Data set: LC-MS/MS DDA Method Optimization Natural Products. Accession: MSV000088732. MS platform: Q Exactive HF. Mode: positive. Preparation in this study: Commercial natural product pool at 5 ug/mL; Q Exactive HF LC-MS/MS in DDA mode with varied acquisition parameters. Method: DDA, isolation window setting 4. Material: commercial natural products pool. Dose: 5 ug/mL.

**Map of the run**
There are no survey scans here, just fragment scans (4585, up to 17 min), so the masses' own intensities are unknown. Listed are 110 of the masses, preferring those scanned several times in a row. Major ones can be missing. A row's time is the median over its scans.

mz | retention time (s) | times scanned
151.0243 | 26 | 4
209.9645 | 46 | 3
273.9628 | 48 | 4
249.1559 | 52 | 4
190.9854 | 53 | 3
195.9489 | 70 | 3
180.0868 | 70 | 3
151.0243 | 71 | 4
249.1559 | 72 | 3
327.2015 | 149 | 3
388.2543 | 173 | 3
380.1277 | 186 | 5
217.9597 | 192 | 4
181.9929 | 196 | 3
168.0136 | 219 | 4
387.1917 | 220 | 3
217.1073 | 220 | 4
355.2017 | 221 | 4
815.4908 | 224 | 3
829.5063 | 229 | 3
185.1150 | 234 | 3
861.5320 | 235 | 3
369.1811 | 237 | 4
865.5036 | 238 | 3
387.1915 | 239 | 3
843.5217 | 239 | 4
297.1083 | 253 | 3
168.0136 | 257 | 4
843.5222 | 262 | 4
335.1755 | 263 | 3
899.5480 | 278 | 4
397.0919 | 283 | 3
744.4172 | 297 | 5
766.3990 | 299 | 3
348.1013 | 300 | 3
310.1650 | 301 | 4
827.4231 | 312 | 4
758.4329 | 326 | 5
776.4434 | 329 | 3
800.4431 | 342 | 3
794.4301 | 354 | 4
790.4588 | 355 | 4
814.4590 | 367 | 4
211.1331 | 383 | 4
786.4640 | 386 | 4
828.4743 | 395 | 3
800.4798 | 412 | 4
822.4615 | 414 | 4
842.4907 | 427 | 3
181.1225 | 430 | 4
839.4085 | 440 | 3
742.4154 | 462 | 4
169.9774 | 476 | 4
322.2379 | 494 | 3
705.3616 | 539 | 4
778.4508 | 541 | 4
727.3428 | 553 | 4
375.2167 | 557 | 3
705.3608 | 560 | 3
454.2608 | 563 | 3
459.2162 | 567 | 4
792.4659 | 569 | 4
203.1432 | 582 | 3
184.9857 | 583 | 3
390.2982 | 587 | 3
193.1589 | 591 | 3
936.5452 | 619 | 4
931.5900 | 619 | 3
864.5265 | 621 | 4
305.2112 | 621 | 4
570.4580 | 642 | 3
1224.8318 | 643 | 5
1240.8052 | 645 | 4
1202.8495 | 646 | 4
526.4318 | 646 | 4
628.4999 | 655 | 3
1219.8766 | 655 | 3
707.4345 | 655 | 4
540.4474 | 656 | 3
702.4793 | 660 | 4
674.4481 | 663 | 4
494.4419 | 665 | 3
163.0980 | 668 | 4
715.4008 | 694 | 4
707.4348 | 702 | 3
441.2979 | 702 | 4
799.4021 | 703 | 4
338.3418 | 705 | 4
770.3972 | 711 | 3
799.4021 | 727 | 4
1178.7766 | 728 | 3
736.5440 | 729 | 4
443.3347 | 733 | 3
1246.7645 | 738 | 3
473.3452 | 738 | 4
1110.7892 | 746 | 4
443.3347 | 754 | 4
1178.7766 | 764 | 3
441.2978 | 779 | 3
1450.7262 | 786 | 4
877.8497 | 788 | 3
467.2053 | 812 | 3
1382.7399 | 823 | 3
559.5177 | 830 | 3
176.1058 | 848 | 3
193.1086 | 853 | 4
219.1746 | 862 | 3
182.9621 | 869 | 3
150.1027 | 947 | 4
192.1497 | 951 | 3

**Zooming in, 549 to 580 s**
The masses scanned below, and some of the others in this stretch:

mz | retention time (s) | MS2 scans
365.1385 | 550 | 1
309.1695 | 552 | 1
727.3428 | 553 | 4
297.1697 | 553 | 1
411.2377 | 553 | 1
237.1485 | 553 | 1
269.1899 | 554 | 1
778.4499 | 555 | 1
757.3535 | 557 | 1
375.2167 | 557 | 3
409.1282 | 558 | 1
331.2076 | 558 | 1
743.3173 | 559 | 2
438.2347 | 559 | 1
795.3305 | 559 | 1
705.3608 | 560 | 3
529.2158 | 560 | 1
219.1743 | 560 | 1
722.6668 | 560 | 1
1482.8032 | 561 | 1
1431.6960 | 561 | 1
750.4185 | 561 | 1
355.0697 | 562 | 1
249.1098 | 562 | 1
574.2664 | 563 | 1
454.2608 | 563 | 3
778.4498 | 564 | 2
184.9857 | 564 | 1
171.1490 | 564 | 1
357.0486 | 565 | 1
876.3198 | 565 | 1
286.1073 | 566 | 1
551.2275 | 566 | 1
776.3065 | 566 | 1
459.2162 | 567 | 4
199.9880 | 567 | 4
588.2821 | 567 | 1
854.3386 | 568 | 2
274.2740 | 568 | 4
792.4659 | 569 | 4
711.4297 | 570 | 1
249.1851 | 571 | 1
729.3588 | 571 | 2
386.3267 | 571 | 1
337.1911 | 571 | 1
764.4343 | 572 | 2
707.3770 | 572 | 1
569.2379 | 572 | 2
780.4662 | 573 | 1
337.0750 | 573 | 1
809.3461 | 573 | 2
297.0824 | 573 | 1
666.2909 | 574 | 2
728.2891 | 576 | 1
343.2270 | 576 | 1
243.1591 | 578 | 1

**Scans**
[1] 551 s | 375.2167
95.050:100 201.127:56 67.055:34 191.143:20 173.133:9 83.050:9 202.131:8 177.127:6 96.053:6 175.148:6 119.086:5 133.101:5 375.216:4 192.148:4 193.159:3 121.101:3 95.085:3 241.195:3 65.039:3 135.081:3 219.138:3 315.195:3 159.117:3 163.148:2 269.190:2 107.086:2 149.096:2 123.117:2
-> Likely Forskolin, C=CC1(C)CC(=O)C2(O)C(C)(O1)C(OC(C)=O)C(O)C1C(C)(C)CCC(O)C12C or a close isomer (C22H34O7, [M+H-2H2O]+). Likely class: Prenol lipids.
Ranked candidates:
  Forskolin, C=CC1(C)CC(=O)C2(O)C(C)(O1)C(OC(C)=O)C(O)C1C(C)(C)CCC(O)C12C as [M+H-2H2O]+ 0.38
  C=CC1(C)CC(=O)C2(O)C(C)(O1)C(OC(C)=O)C=C1C(C)(C)CCC(O)C12C as [M+H-H2O]+ 0.14
  Isoforskolin, C=CC1(C)CC(=O)C2(O)C(C)(O1)C(O)C(OC(C)=O)C1C(C)(C)CCC(O)C12C as [M+H-2H2O]+ 0.11
  not listed 0.37
Peak formulas, by exact mass:
  67.055 C5H7+
  83.050 C5H7O+
  95.050 C6H7O+
  119.086 C9H11+
  133.101 C10H13+
  173.133 C13H17+
  175.148 C13H19+
  177.127 C12H17O+
  191.143 C13H19O+
  201.127 C14H17O+
  375.216 precursor

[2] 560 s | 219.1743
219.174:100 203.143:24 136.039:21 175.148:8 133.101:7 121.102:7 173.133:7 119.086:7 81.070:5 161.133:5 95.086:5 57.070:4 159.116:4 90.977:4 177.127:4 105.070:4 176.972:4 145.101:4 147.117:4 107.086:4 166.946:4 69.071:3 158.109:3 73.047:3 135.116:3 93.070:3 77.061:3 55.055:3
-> Likely formula C15H22O ([M+H]+, ion C15H23O+).
Peak formulas, by exact mass:
  55.055 C4H7+
  57.070 C4H9+
  69.071 C5H9+
  81.070 C6H9+
  93.070 C7H9+
  95.086 C7H11+
  105.070 C8H9+
  107.086 C8H11+
  119.086 C9H11+
  121.102 C9H13+
  133.101 C10H13+
  135.116 C10H15+
  145.101 C11H13+
  147.117 C11H15+
  158.109 C12H14+•
  159.116 C12H15+
  161.133 C12H17+
  173.133 C13H17+
  175.148 C13H19+
  177.127 C12H17O+
  203.143 C14H19O+
  219.174 precursor

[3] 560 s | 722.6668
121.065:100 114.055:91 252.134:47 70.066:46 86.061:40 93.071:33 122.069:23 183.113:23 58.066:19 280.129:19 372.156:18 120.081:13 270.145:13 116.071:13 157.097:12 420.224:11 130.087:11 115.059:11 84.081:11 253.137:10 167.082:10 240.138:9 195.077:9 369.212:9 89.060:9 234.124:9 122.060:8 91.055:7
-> Low-mass fragments fit 167.082 C8H11N2O2+, 157.097 C7H13N2O2+, 130.087 C6H12NO2+, 122.060 C7H8NO+, 121.065 C8H9O+, 120.081 C8H10N+, 116.071 C5H10NO2+, 114.055 C5H8NO2+, 89.060 C4H9O2+, 86.061 C4H8NO+, 84.081 C5H10N+.

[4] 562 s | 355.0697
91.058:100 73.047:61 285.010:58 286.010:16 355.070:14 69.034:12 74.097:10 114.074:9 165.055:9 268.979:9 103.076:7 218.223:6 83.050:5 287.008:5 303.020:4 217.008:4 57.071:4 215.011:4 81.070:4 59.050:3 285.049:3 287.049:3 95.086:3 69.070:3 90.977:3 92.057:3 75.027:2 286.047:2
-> Likely siloxane background ion.

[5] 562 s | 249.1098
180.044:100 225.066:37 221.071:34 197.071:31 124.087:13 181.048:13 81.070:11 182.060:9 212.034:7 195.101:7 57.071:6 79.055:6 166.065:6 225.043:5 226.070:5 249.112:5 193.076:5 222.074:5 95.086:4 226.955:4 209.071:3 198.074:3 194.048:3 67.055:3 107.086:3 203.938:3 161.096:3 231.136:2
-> Best ion formula, uncertain: C12H18NaO4+. The call may need more than this one scan. Some main peaks are unassigned, so the spectrum may be mixed.

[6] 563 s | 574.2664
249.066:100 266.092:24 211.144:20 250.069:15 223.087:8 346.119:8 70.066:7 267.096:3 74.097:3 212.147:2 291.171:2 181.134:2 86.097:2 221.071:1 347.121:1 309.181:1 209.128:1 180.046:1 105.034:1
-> Best ion formula, uncertain: C31H36N5O6+.
Peak formulas, by exact mass:
  70.066 C4H8N+
  211.144 C11H19N2O2+
  223.087 C14H11N2O+
  249.066 C15H9N2O2+
  266.092 C15H12N3O2+
  346.119 C20H16N3O3+

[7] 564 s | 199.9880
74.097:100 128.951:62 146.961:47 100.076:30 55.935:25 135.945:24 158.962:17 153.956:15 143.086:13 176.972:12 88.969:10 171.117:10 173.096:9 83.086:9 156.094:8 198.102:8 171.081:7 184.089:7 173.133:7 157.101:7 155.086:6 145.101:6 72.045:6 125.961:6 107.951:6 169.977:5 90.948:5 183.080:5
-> Likely inorganic or metal-containing ion.

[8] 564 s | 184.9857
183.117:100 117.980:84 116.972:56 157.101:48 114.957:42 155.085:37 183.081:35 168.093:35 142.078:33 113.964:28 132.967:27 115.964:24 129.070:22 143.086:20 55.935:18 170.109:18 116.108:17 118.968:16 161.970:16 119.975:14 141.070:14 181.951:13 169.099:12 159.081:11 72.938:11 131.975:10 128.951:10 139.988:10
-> Likely inorganic or metal-containing ion. This scan alone may not settle the call.

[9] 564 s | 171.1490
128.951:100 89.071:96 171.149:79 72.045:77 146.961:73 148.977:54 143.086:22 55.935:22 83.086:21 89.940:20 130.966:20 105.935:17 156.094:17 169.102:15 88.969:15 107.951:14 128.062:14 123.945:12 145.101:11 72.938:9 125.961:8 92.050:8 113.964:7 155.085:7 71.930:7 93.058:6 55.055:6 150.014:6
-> Likely formula C9H18N2O ([M+H]+, ion C9H19N2O+).

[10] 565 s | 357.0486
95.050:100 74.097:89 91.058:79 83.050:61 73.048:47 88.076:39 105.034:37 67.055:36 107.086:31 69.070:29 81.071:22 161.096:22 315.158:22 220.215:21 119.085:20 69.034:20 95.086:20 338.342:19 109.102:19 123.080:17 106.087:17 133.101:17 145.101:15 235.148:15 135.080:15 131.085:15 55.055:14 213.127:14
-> Low-mass fragments fit 135.080 C9H11O+, 133.101 C10H13+, 123.080 C8H11O+, 119.085 C9H11+, 109.102 C8H13+, 107.086 C8H11+, 106.087 C4H12NO2+, 95.086 C7H11+, 95.050 C6H7O+, 88.076 C4H10NO+, 83.050 C5H7O+, 74.097 C4H12N+, 69.070 C5H9+, 67.055 C5H7+, 55.055 C4H7+.

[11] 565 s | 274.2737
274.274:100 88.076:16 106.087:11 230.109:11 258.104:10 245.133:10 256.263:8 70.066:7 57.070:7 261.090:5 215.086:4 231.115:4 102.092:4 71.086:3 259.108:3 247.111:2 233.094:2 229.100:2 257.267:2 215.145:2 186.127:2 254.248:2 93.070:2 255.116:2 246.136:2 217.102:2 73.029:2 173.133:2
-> Composition C16H36NO2+; not identified further.

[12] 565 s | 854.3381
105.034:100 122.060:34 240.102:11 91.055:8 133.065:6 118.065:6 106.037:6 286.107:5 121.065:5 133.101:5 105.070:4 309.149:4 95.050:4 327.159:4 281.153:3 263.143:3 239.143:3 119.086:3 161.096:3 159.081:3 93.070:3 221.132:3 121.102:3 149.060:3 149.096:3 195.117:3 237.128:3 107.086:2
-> Tentatively Paclitaxel, CC(=O)OC1C(=O)C2(C)C(O)CC3OCC3(OC(C)=O)C2C(OC(=O)c2ccccc2)C2(O)CC(OC(=O)C(O)C(NC(=O)c3ccccc3)c3ccccc3)C(C)=C1C2(C)C (C47H51NO14, [M+H]+).
Ranked candidates for C47H51NO14 [M+H]+:
  Paclitaxel, CC(=O)OC1C(=O)C2(C)C(O)CC3OCC3(OC(C)=O)C2C(OC(=O)c2ccccc2)C2(O)CC(OC(=O)C(O)C(NC(=O)c3ccccc3)c3ccccc3)C(C)=C1C2(C)C 0.53
  CC(=O)OC1C(=O)C2(C)C(O)CC3OCC3(OC(=O)c3ccccc3)C2C(OC(C)=O)C2(O)CC(OC(=O)C(O)C(NC(=O)c3ccccc3)c3ccccc3)C(C)=C1C2(C)C 0.05
  not listed 0.42
Peak formulas, by exact mass:
  91.055 C7H7+
  105.034 C7H5O+
  105.070 C8H9+
  118.065 C8H8N+
  121.065 C8H9O+
  122.060 C7H8NO+
  133.065 C9H9O+
  133.101 C10H13+
  240.102 C15H14NO2+
  286.107 C16H16NO4+

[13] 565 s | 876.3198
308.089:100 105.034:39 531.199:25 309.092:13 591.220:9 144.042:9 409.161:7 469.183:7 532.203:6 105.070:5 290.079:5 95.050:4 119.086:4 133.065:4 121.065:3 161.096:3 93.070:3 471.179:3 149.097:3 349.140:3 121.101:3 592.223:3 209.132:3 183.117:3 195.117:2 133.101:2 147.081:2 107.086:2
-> Elutes with scan 12, and together they fit one molecule, C47H51NO14, as [M+H]+ there and [M+Na]+ here. Tentatively Paclitaxel, CC(=O)OC1C(=O)C2(C)C(O)CC3OCC3(OC(C)=O)C2C(OC(=O)c2ccccc2)C2(O)CC(OC(=O)C(O)C(NC(=O)c3ccccc3)c3ccccc3)C(C)=C1C2(C)C (C47H51NO14, [M+Na]+).
Ranked candidates for C47H51NO14 [M+Na]+:
  Paclitaxel, CC(=O)OC1C(=O)C2(C)C(O)CC3OCC3(OC(C)=O)C2C(OC(=O)c2ccccc2)C2(O)CC(OC(=O)C(O)C(NC(=O)c3ccccc3)c3ccccc3)C(C)=C1C2(C)C 0.56
  CC(=O)OC1C(=O)C2(C)C(O)CC3OCC3(OC(=O)c3ccccc3)C2C(OC(C)=O)C2(O)CC(OC(=O)C(O)C(NC(=O)c3ccccc3)c3ccccc3)C(C)=C1C2(C)C 0.05
  CC(=O)OC1C(=O)C2(C)C(O)CC(OC(C)=O)C3(CO3)C2C(OC(=O)c2ccccc2)C2(O)CC(OC(=O)C(O)C(NC(=O)c3ccccc3)c3ccccc3)C(C)=C1C2(C)C 0.04
  not listed 0.35
Peak formulas, by exact mass:
  95.050 C6H7O+
  105.034 C7H5O+
  105.070 C8H9+
  119.086 C9H11+
  144.042 C7H7NNaO+
  290.079 C16H13NNaO3+
  308.089 C16H15NNaO4+
  531.199 C29H32NaO8+
  591.220 C31H36NaO10+

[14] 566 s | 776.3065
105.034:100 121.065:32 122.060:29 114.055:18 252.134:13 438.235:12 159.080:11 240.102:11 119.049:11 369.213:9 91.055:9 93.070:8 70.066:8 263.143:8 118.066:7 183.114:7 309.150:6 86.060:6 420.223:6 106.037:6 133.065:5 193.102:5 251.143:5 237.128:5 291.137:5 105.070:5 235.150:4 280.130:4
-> Best ion formula, uncertain: C45H46NO11+.
Ranked candidates:
  CC(=O)OC1C2=C(C)C(OC(=O)C(O)C(NC(=O)c3ccccc3)c3ccccc3)CC(O)(C(OC(=O)c3ccccc3)c3ccccc3C1OC(C)=O)C2(C)C as [M+H]+ 0.14
  C=C1C2=CC(=O)C3(C)C(O)CC4OCC4(OC(C)=O)C3C(OC(=O)c3ccccc3)C(O)(CC1OC(=O)C(O)C(NC(=O)c1ccccc1)c1ccccc1)C2(C)C as [M+H-H2O]+ 0.07
  not listed 0.79
Peak formulas, by exact mass:
  70.066 C4H8N+
  86.060 C4H8NO+
  91.055 C7H7+
  93.070 C7H9+
  105.034 C7H5O+
  105.070 C8H9+
  114.055 C5H8NO2+
  118.066 C8H8N+
  119.049 C8H7O+
  121.065 C8H9O+
  122.060 C7H8NO+
  133.065 C9H9O+
  159.080 C11H11O+
  193.102 C15H13+
  237.128 C17H17O+
  240.102 C15H14NO2+
  251.143 C18H19O+
  263.143 C19H19O+

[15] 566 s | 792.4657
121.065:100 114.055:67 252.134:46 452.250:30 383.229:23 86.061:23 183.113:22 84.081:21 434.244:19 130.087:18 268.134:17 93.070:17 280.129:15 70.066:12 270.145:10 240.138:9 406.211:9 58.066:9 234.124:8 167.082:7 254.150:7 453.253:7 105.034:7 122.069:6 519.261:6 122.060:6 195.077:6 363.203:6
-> Low-mass fragments fit 167.082 C8H11N2O2+, 130.087 C6H12NO2+, 122.060 C7H8NO+, 121.065 C8H9O+, 114.055 C5H8NO2+, 93.070 C7H9+, 86.061 C4H8NO+, 84.081 C5H10N+. Often a marker: 84.081 (lysine or pipecolate immonium); isomers are possible.

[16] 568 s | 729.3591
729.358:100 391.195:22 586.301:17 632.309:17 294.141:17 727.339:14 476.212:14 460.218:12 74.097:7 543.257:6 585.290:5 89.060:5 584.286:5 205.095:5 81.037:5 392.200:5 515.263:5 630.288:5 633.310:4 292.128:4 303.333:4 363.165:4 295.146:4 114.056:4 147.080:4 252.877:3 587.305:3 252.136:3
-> Best ion formula, uncertain: C37H50N6NaO8+.
Peak formulas, by exact mass:
  74.097 C4H12N+
  114.056 C5H8NO2+
  147.080 C10H11O+
  205.095 C9H14N2NaO2+
  252.136 C15H19NNaO+
  292.128 C12H19N3NaO4+
  294.141 C9H20N5O6+
  363.165 C15H24N4NaO5+
  391.195 C17H28N4NaO5+
  460.218 C20H31N5NaO6+
  476.212 C20H31N5NaO7+
  584.286 C31H39N5NaO5+
  585.290 C28H42N4NaO8+
  586.301 C31H41N5NaO5+
  632.309 C34H42N5O7+
  729.358 precursor

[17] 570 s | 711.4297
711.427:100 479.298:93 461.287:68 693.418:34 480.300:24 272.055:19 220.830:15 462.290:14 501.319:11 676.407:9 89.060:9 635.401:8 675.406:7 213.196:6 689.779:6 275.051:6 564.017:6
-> Likely formula C36H64O12 ([M+Na]+, ion C36H64NaO12+).
Ranked candidates for C36H64O12 [M+Na]+:
  COC(C(C)C(=O)O)C(C)C1OC2(CCC(C)(C3CCC(C(C)O)(C4OC(C(O)C(C)CC(C)C(O)CO)CC4C)O3)O2)CC(O)C1C 0.09
  CCC1(C2OC(C(O)C(C)CC(C)C(O)CO)CC2CO)CCC(C2(C)CCC3(CC(O)C(C)C(C(C)C(OC)C(C)C(=O)O)O3)O2)O1 0.07
  not listed 0.84
Peak formulas, by exact mass:
  89.060 C4H9O2+
  461.287 C25H42NaO6+
  479.298 C25H44NaO7+
  501.319 C28H46NaO6+
  635.401 C32H59O12+
  693.418 C36H62NaO11+
  711.427 precursor

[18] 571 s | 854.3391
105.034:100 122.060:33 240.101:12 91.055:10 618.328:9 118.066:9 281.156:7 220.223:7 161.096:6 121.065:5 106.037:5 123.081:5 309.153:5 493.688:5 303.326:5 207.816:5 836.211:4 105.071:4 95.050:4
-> [M+H]+ of C47H51NO14: Paclitaxel, CC(=O)OC1C(=O)C2(C)C(O)CC3OCC3(OC(C)=O)C2C(OC(=O)c2ccccc2)C2(O)CC(OC(=O)C(O)C(NC(=O)c3ccccc3)c3ccccc3)C(C)=C1C2(C)C, or an isomer much like it. Likely class: Prenol lipids.
Ranked candidates for C47H51NO14 [M+H]+:
  Paclitaxel, CC(=O)OC1C(=O)C2(C)C(O)CC3OCC3(OC(C)=O)C2C(OC(=O)c2ccccc2)C2(O)CC(OC(=O)C(O)C(NC(=O)c3ccccc3)c3ccccc3)C(C)=C1C2(C)C 0.17
  CC(=O)OC1C(=O)C2(C)C(O)CC3OCC3(OC(=O)c3ccccc3)C2C(OC(C)=O)C2(O)CC(OC(=O)C(O)C(NC(=O)c3ccccc3)c3ccccc3)C(C)=C1C2(C)C 0.05
  CC(=O)OC1C(=O)C2(C)C(O)CC(OC(C)=O)C3(CO3)C2C(OC(=O)c2ccccc2)C2(O)CC(OC(=O)C(O)C(NC(=O)c3ccccc3)c3ccccc3)C(C)=C1C2(C)C 0.05
  COC(=O)C12COC1CC(O)C1(C)C(=O)C(OC(C)=O)C3=C(C)C(OC(=O)C(O)C(NC(=O)c4ccccc4)c4ccccc4)CC(O)(C(OC(=O)c4ccccc4)C12)C3(C)C 0.04
  C=C(C)C12CC(OC(=O)C(O)C(NC(=O)c3ccccc3)c3ccccc3)C(C)=C1C(OC(C)=O)C(=O)C1(C)C(O)CC(O)C(O)(COC(C)=O)C1C2OC(=O)c1ccccc1 0.04
  not listed 0.65
Peak formulas, by exact mass:
  91.055 C7H7+
  105.034 C7H5O+
  105.071 C8H9+
  118.066 C8H8N+
  121.065 C8H9O+
  122.060 C7H8NO+
  123.081 C8H11O+
  161.096 C11H13O+
  240.101 C15H14NO2+

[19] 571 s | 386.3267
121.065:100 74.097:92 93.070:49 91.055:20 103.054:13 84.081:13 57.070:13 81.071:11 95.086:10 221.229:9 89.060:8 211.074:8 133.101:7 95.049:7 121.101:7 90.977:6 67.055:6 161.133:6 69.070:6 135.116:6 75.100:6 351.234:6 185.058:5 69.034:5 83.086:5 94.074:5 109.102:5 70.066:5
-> Best ion formula, uncertain: C22H44NO4+.
Peak formulas, by exact mass:
  57.070 C4H9+
  67.055 C5H7+
  69.034 C4H5O+
  69.070 C5H9+
  70.066 C4H8N+
  74.097 C4H12N+
  81.071 C6H9+
  83.086 C6H11+
  84.081 C5H10N+
  91.055 C7H7+
  93.070 C7H9+
  95.049 C6H7O+
  95.086 C7H11+
  103.054 C8H7+
  109.102 C8H13+
  121.065 C8H9O+
  121.101 C9H13+
  133.101 C10H13+
  135.116 C10H15+
  161.133 C12H17+

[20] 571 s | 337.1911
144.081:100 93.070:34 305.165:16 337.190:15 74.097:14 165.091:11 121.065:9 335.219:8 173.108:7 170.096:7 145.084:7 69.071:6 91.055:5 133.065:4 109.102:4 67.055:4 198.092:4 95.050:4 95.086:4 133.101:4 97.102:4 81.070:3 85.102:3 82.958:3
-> Tentative: Catharanthine (C21H24N2O2, [M+H]+), CCC1=CC2CN3CCc4c([nH]c5ccccc45)C(C(=O)OC)(C2)C13, or a close isomer.
Peak formulas, by exact mass:
  91.055 C7H7+
  93.070 C7H9+
  95.050 C6H7O+
  133.065 C9H9O+
  144.081 C10H10N+
  165.091 C10H13O2+
  173.108 C11H13N2+
  337.190 precursor

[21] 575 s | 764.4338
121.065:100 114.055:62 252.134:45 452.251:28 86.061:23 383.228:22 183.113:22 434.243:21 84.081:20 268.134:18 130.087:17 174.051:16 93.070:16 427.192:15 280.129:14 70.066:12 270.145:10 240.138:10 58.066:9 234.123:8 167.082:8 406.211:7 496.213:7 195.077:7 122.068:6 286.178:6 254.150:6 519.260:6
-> Best ion formula, uncertain: C40H58N7O8+.
Peak formulas, by exact mass:
  58.066 C3H8N+
  70.066 C4H8N+
  84.081 C5H10N+
  86.061 C4H8NO+
  93.070 C7H9+
  114.055 C5H8NO2+
  121.065 C8H9O+
  130.087 C6H12NO2+
  167.082 C8H11N2O2+
  174.051 C5H8N3O4+
  183.113 C9H15N2O2+
  195.077 C9H11N2O3+
  234.123 C12H16N3O2+
  240.138 C16H18NO+
  252.134 C12H18N3O3+
  254.150 C12H20N3O3+
  268.134 C17H18NO2+
  270.145 C12H20N3O4+
  280.129 C13H18N3O4+
  286.178 C14H20N7+
  383.228 C16H29N7O4+•
  434.243 C24H30N6O2+•
  452.251 C21H34N5O6+
  519.260 C29H35N4O5+

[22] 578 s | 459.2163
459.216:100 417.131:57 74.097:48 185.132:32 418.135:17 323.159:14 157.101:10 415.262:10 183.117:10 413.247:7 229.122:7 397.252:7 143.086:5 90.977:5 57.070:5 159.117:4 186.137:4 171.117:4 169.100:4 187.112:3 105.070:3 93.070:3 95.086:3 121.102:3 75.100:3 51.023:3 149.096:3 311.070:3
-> Low-mass fragments fit 171.117 C13H15+, 159.117 C12H15+, 157.101 C12H13+, 143.086 C11H11+, 121.102 C9H13+, 105.070 C8H9+, 95.086 C7H11+, 93.070 C7H9+, 57.070 C4H9+, 51.023 C4H3+.

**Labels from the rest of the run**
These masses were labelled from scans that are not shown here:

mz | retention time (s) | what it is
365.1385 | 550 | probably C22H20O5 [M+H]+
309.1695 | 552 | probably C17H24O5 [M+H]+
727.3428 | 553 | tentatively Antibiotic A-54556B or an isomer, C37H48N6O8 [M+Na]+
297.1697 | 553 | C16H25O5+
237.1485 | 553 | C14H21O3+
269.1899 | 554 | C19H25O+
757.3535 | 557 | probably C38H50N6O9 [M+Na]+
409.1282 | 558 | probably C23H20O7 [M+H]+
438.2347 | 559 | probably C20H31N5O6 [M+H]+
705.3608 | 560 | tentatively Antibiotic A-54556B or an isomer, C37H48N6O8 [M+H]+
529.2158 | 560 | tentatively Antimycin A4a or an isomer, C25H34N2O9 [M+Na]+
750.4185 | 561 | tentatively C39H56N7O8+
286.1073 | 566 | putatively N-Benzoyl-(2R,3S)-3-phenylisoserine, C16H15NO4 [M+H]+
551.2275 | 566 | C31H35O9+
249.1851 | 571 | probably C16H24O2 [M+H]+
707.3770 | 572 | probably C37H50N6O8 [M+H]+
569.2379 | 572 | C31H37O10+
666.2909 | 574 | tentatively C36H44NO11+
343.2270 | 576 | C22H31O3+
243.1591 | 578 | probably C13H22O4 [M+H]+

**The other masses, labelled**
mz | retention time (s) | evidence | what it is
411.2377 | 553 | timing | probably [M+H]+ of the molecule that gives 375.2167 (likely Forskolin or an isomer)
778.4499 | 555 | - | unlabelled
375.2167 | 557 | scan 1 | likely Forskolin or an isomer, C22H34O7 [M+H-2H2O]+
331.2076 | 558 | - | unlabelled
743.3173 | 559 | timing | probably [M+K]+ of the molecule that gives 705.3608 (tentatively Antibiotic A-54556B or an isomer)
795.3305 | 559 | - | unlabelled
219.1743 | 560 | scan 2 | probably C15H22O [M+H]+
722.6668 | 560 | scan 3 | unlabelled
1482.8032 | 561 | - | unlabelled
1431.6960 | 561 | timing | probably [2M+Na]+ of the molecule that gives 705.3608 (tentatively Antibiotic A-54556B or an isomer)
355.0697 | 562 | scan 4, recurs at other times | probably a siloxane background ion (perhaps background, or a peak's tail)
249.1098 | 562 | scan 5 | tentatively C12H18NaO4+ (the spectrum may be mixed)
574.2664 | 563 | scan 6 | tentatively C31H36N5O6+
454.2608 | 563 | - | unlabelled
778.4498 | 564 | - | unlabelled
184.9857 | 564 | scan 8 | probably an inorganic or metal-containing ion
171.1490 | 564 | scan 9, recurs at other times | probably C9H18N2O [M+H]+ (perhaps background, or a peak's tail)
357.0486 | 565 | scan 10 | unlabelled
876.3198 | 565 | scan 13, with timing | probably [M+Na]+ of the molecule that gives 854.3386 (Paclitaxel or an isomer)
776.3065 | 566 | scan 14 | tentatively C45H46NO11+
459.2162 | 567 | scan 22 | unlabelled
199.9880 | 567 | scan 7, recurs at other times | probably an inorganic or metal-containing ion (perhaps background, or a peak's tail)
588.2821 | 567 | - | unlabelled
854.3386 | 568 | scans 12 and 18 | Paclitaxel or an isomer, C47H51NO14 [M+H]+
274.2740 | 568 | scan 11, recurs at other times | probably C16H36NO2+ (perhaps background, or a peak's tail)
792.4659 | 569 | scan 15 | unlabelled
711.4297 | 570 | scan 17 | probably C36H64O12 [M+Na]+
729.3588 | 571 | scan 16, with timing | probably [M+Na]+ of the molecule that gives 707.3770 (C37H50N6O8)
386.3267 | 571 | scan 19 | tentatively C22H44NO4+
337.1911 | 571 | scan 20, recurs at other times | tentatively Catharanthine or an isomer, C21H24N2O2 [M+H]+ (perhaps background, or a peak's tail)
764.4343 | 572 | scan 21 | tentatively C40H58N7O8+
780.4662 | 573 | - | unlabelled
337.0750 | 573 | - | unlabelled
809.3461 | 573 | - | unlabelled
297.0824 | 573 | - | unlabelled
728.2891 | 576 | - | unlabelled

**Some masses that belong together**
- At 557 s, 2 masses probably come from one molecule, likely Forskolin or an isomer (C22H34O7): 375.2167 [M+H-2H2O]+ and 411.2377 [M+H]+.
- At 560 s, 3 masses probably come from one molecule, tentatively Antibiotic A-54556B or an isomer (C37H48N6O8): 705.3608 [M+H]+, 743.3173 [M+K]+ and 1431.6960 [2M+Na]+.
- At 568 s, 2 masses probably come from one molecule, Paclitaxel or an isomer (C47H51NO14): 854.3386 [M+H]+ and 876.3198 [M+Na]+.
- At 572 s, 2 masses probably come from one molecule, C37H50N6O8: 707.3770 [M+H]+ and 729.3588 [M+Na]+.